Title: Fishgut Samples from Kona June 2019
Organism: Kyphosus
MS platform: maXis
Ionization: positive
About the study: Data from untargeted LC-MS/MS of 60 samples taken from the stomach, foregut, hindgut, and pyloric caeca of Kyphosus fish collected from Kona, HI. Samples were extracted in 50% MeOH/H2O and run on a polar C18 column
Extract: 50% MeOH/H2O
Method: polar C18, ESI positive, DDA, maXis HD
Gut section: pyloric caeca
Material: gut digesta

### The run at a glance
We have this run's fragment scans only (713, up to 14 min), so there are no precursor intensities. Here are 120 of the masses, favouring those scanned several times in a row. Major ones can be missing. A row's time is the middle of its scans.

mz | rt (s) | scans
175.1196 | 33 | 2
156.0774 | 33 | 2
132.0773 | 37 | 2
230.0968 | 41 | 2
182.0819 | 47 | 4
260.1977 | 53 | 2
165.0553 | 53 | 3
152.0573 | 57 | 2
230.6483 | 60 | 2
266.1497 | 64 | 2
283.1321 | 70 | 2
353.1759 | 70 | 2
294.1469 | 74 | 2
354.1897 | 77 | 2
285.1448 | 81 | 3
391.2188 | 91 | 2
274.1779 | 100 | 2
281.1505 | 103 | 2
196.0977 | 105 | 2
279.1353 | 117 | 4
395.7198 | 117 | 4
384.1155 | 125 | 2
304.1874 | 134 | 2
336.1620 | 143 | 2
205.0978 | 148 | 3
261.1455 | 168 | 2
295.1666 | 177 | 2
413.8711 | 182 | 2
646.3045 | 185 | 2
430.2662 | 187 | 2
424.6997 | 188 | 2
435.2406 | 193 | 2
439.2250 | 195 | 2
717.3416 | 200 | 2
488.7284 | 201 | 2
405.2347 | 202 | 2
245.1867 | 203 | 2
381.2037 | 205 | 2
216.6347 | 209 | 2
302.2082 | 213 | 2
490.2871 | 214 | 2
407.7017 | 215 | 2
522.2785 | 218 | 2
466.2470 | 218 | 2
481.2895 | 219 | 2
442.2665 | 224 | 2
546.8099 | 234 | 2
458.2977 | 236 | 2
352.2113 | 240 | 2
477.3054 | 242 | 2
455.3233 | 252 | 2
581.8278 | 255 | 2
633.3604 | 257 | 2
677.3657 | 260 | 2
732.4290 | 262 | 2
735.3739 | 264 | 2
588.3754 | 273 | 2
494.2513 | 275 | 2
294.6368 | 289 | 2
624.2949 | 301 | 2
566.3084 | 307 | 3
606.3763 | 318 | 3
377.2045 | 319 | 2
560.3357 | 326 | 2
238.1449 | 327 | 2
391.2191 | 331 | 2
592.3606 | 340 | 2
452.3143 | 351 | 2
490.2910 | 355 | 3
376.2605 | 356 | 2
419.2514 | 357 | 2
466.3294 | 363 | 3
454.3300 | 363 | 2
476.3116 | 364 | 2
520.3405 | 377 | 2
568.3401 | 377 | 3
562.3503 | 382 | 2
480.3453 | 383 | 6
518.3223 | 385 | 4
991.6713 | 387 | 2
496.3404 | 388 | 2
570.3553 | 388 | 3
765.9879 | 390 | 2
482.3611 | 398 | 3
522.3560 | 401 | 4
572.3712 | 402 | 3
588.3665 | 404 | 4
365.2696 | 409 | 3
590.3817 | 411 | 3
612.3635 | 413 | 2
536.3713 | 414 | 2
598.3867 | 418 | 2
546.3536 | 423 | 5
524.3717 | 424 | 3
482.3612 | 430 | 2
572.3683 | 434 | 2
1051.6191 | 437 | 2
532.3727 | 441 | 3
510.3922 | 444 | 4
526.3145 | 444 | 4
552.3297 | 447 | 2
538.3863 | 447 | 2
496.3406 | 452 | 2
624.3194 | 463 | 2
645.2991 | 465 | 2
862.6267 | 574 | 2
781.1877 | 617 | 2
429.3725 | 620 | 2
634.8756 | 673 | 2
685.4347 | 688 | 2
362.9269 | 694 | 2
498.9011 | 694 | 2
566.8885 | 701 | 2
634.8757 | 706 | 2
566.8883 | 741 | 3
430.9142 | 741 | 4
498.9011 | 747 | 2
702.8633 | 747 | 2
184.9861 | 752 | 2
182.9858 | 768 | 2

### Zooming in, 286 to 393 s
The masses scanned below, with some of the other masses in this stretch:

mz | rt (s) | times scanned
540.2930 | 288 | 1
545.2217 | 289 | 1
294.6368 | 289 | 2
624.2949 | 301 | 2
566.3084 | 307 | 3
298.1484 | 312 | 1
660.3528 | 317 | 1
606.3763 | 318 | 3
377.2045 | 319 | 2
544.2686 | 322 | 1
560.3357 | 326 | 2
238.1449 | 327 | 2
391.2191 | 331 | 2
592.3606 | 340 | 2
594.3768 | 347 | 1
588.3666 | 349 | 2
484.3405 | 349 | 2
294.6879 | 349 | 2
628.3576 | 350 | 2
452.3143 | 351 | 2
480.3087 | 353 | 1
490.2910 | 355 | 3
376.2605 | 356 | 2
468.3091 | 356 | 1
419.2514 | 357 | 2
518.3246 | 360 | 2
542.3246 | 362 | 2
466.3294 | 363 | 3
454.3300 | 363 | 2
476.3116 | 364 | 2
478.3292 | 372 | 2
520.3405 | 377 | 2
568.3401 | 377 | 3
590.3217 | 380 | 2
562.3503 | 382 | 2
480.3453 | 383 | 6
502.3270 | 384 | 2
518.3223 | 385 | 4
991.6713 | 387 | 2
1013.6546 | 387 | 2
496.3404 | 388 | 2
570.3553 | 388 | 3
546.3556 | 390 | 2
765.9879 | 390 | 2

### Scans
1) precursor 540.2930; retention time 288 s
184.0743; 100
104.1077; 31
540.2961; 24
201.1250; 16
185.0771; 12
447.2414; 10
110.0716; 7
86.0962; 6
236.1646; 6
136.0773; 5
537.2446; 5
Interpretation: C24H47NO10P+; most likely C24H46NO10P as [M+H]+. No structure assigned. Estimated probability 0.77.

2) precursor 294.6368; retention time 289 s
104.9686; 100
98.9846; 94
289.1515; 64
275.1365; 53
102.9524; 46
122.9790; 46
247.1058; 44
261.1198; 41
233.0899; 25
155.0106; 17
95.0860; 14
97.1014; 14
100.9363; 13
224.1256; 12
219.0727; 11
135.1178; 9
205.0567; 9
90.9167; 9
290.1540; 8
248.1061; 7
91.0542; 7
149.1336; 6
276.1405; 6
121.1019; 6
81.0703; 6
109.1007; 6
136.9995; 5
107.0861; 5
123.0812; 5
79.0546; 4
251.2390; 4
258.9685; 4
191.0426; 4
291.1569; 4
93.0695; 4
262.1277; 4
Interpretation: Fragments with one fitting formula: 91.0542 C7H7+, 81.0703 C6H9+.

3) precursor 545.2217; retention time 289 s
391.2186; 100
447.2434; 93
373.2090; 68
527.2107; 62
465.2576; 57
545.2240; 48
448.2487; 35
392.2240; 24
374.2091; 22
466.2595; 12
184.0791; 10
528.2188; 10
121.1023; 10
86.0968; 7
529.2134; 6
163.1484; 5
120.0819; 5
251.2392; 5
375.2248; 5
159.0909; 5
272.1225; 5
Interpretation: Precursor loses H2O to 527.2107, HPO3 to 465.2576. Fragments with one fitting formula: 163.1484 C12H19+, 121.1023 C9H13+, 86.0968 C5H12N+.

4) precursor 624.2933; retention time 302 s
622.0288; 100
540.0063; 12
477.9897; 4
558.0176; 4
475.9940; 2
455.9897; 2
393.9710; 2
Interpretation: Ion formula probably C28H47N3NaO9S+. This ion alone may not settle the call. Some main peaks are unassigned, so the spectrum may be mixed.

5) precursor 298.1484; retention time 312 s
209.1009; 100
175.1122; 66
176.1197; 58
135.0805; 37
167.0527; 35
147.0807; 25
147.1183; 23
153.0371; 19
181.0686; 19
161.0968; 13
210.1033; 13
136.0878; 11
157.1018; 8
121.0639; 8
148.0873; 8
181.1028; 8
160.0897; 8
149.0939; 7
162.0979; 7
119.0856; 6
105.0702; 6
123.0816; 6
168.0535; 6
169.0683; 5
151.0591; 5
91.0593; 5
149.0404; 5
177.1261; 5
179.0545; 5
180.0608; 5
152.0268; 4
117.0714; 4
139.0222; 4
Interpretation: Ion formula probably C15H24NO3S+. Estimated probability 0.86.

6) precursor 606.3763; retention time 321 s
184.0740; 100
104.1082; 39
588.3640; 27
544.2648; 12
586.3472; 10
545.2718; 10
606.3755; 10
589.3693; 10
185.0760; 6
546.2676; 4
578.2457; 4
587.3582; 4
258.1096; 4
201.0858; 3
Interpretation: Level 4: C34H45F2N7O | [M+H]+.

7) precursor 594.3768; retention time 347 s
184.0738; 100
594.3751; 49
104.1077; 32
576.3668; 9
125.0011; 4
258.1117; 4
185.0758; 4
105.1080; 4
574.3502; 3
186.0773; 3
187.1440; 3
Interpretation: A weak lead: PC 21:1;O, C29H56NO9P, [M+H]+. Estimated probability 0.52.

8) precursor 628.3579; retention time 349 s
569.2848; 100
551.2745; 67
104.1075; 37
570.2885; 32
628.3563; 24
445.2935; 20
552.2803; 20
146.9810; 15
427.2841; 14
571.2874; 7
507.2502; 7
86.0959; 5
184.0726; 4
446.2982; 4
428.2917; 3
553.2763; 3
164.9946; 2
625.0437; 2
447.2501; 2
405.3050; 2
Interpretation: Precursor loses C3H9N to 569.2848. A weak lead: PC 22:2;O, C30H56NO9P, [M+Na]+. Estimated probability 0.69.

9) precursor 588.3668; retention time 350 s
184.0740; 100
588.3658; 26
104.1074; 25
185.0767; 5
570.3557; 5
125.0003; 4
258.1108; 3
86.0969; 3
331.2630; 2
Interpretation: Lipid PC 22:3 (C30H54NO8P, [M+H]+); chains and positions are not fixed. Estimated probability 0.93.

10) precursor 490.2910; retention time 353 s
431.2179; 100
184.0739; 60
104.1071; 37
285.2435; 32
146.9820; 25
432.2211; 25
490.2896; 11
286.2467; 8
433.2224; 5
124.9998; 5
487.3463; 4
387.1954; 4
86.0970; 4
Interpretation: C22H46NO7P, [M+Na]+: LPC 14:0 or an isomer (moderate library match). Class: lysophosphatidylcholine.

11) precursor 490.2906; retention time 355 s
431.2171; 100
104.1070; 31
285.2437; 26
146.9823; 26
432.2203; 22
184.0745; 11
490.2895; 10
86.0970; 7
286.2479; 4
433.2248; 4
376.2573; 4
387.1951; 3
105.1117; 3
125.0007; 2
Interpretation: Level 3: C22H46NO7P | [M+Na]+ | LPC 14:0 or isomer.

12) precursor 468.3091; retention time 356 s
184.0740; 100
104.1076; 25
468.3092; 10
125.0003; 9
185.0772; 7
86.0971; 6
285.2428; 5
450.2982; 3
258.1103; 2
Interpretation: Appears at about the same time as scan 10, and together they fit one molecule, C22H46NO7P, as [M+Na]+ there and [M+H]+ here. Lipid: LPC 14:0 (C22H46NO7P, [M+H]+). Branching and the place of the chain on the backbone are not determined.

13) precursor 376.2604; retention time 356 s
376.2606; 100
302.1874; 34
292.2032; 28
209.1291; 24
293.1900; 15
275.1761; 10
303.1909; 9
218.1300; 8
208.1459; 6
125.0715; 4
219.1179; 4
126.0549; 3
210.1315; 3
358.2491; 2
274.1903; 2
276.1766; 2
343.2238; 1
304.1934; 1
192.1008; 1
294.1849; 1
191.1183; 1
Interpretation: Ion formula C21H34N3O3+; adduct and structure open. Estimated probability 0.94. Likely class: Benzene and substituted derivatives.

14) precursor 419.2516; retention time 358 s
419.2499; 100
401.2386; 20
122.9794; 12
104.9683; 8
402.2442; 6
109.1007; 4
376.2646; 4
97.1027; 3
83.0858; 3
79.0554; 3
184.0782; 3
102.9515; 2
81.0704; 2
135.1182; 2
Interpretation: Fragments with one fitting formula: 135.1182 C10H15+, 83.0858 C6H11+, 81.0704 C6H9+, 79.0554 C6H7+.

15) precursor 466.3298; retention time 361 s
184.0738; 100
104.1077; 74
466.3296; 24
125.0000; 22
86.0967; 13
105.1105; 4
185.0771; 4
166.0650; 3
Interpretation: C23H49NO6P+; most likely C23H48NO6P as [M+H]+. No structure assigned. Estimated probability 0.96. Likely class: Glycerophospholipids.

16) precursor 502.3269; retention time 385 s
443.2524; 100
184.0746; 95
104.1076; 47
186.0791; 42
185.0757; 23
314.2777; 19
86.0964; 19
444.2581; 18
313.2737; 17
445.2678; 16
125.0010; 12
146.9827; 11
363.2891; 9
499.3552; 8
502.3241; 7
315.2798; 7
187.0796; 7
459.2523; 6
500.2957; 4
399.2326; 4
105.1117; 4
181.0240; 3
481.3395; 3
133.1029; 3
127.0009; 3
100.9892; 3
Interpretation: Ion formula C24H50NNaO6P+; adduct and structure open. Estimated probability 0.98.

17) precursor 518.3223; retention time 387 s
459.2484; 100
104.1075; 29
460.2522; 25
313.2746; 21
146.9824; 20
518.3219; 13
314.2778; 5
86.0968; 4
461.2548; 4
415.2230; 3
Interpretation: Level 3: C24H50NO7P | [M+Na]+ | LPC 16:0 or isomer. Belongs to lysophosphatidylcholine.

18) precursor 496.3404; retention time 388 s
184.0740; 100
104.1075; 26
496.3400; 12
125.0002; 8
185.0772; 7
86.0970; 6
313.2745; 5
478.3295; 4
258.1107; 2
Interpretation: Appears at about the same time as scan 17, and the two masses fit one molecule, C24H50NO7P, as [M+Na]+ there and [M+H]+ here. Level 3: LPC 16:0 | C24H50NO7P | [M+H]+.

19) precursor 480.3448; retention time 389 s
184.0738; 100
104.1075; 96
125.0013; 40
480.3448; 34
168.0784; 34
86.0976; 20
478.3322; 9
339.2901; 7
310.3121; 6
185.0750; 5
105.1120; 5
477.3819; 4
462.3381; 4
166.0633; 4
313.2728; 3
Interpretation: C24H51NO6P+; most likely C24H50NO6P as [M+H]+. No structure assigned. Estimated probability 0.94. Likely class: Glycerophospholipids.

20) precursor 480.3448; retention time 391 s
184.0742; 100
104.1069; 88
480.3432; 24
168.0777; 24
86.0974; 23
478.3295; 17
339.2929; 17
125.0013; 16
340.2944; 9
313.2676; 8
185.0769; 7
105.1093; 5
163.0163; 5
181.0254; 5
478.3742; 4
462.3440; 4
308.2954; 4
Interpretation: C24H51NO6P+; most likely C24H50NO6P as [M+H]+. No structure assigned. Estimated probability 0.94. Likely class: Glycerophospholipids.

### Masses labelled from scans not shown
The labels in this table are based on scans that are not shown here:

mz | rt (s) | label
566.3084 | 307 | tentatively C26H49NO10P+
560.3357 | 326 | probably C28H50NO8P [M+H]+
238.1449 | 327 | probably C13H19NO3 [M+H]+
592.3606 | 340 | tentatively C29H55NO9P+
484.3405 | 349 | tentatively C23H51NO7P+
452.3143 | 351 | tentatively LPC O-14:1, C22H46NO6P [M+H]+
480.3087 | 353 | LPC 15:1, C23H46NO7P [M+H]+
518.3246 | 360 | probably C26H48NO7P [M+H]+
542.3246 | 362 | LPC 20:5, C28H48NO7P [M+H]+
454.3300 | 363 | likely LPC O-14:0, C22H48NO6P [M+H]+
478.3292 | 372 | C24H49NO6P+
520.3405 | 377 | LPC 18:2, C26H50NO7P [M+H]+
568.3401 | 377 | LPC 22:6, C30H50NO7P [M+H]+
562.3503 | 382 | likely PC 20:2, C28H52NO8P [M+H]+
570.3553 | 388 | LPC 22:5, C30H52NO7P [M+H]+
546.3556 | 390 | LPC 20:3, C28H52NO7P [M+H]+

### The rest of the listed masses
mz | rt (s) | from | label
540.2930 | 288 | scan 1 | probably C24H46NO10P [M+H]+
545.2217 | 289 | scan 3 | unlabelled
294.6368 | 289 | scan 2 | unlabelled
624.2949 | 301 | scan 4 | tentatively C28H47N3NaO9S+ (the spectrum may be mixed)
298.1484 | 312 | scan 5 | tentatively C15H24NO3S+
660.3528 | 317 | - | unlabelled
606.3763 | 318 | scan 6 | probably C34H45F2N7O [M+H]+
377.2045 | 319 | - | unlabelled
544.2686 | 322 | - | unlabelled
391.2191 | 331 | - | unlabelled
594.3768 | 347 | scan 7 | tentatively PC 21:1;O, C29H56NO9P [M+H]+
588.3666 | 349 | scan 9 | PC 22:3, C30H54NO8P [M+H]+
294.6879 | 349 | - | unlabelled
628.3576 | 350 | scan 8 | tentatively PC 22:2;O, C30H56NO9P [M+Na]+
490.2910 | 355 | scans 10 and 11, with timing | probably [M+Na]+ of the molecule that gives 468.3091 (LPC 14:0)
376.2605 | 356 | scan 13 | C21H34N3O3+
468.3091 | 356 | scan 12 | LPC 14:0, C22H46NO7P [M+H]+
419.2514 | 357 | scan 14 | unlabelled
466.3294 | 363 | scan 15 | probably C23H48NO6P [M+H]+
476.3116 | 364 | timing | probably [M+Na]+ of the molecule that gives 454.3300 (likely LPC O-14:0)
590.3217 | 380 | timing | probably [M+Na]+ of the molecule that gives 568.3401 (LPC 22:6)
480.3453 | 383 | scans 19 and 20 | probably C24H50NO6P [M+H]+
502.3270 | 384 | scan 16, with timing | probably [M+Na]+ of the molecule that gives 480.3453 (C24H50NO6P)
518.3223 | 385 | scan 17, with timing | probably [M+Na]+ of the molecule that gives 496.3404 (LPC 16:0)
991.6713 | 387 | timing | probably [2M+H]+ of the molecule that gives 496.3404 (LPC 16:0)
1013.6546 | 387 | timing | probably [2M+Na]+ of the molecule that gives 496.3404 (LPC 16:0)
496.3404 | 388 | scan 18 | LPC 16:0, C24H50NO7P [M+H]+
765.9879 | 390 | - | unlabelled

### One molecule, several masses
- At 356 s, 2 masses probably come from one molecule, LPC 14:0 (C22H46NO7P): 468.3091 [M+H]+ and 490.2910 [M+Na]+.
- At 363 s, 2 masses probably come from one molecule, likely LPC O-14:0 (C22H48NO6P): 454.3300 [M+H]+ and 476.3116 [M+Na]+.
- At 377 s, 2 masses probably come from one molecule, LPC 22:6 (C30H50NO7P): 568.3401 [M+H]+ and 590.3217 [M+Na]+.
- At 383 s, 2 masses probably come from one molecule, C24H50NO6P: 480.3453 [M+H]+ and 502.3270 [M+Na]+.
- At 388 s, 4 masses probably come from one molecule, LPC 16:0 (C24H50NO7P): 496.3404 [M+H]+, 518.3223 [M+Na]+, 991.6713 [2M+H]+ and 1013.6546 [2M+Na]+.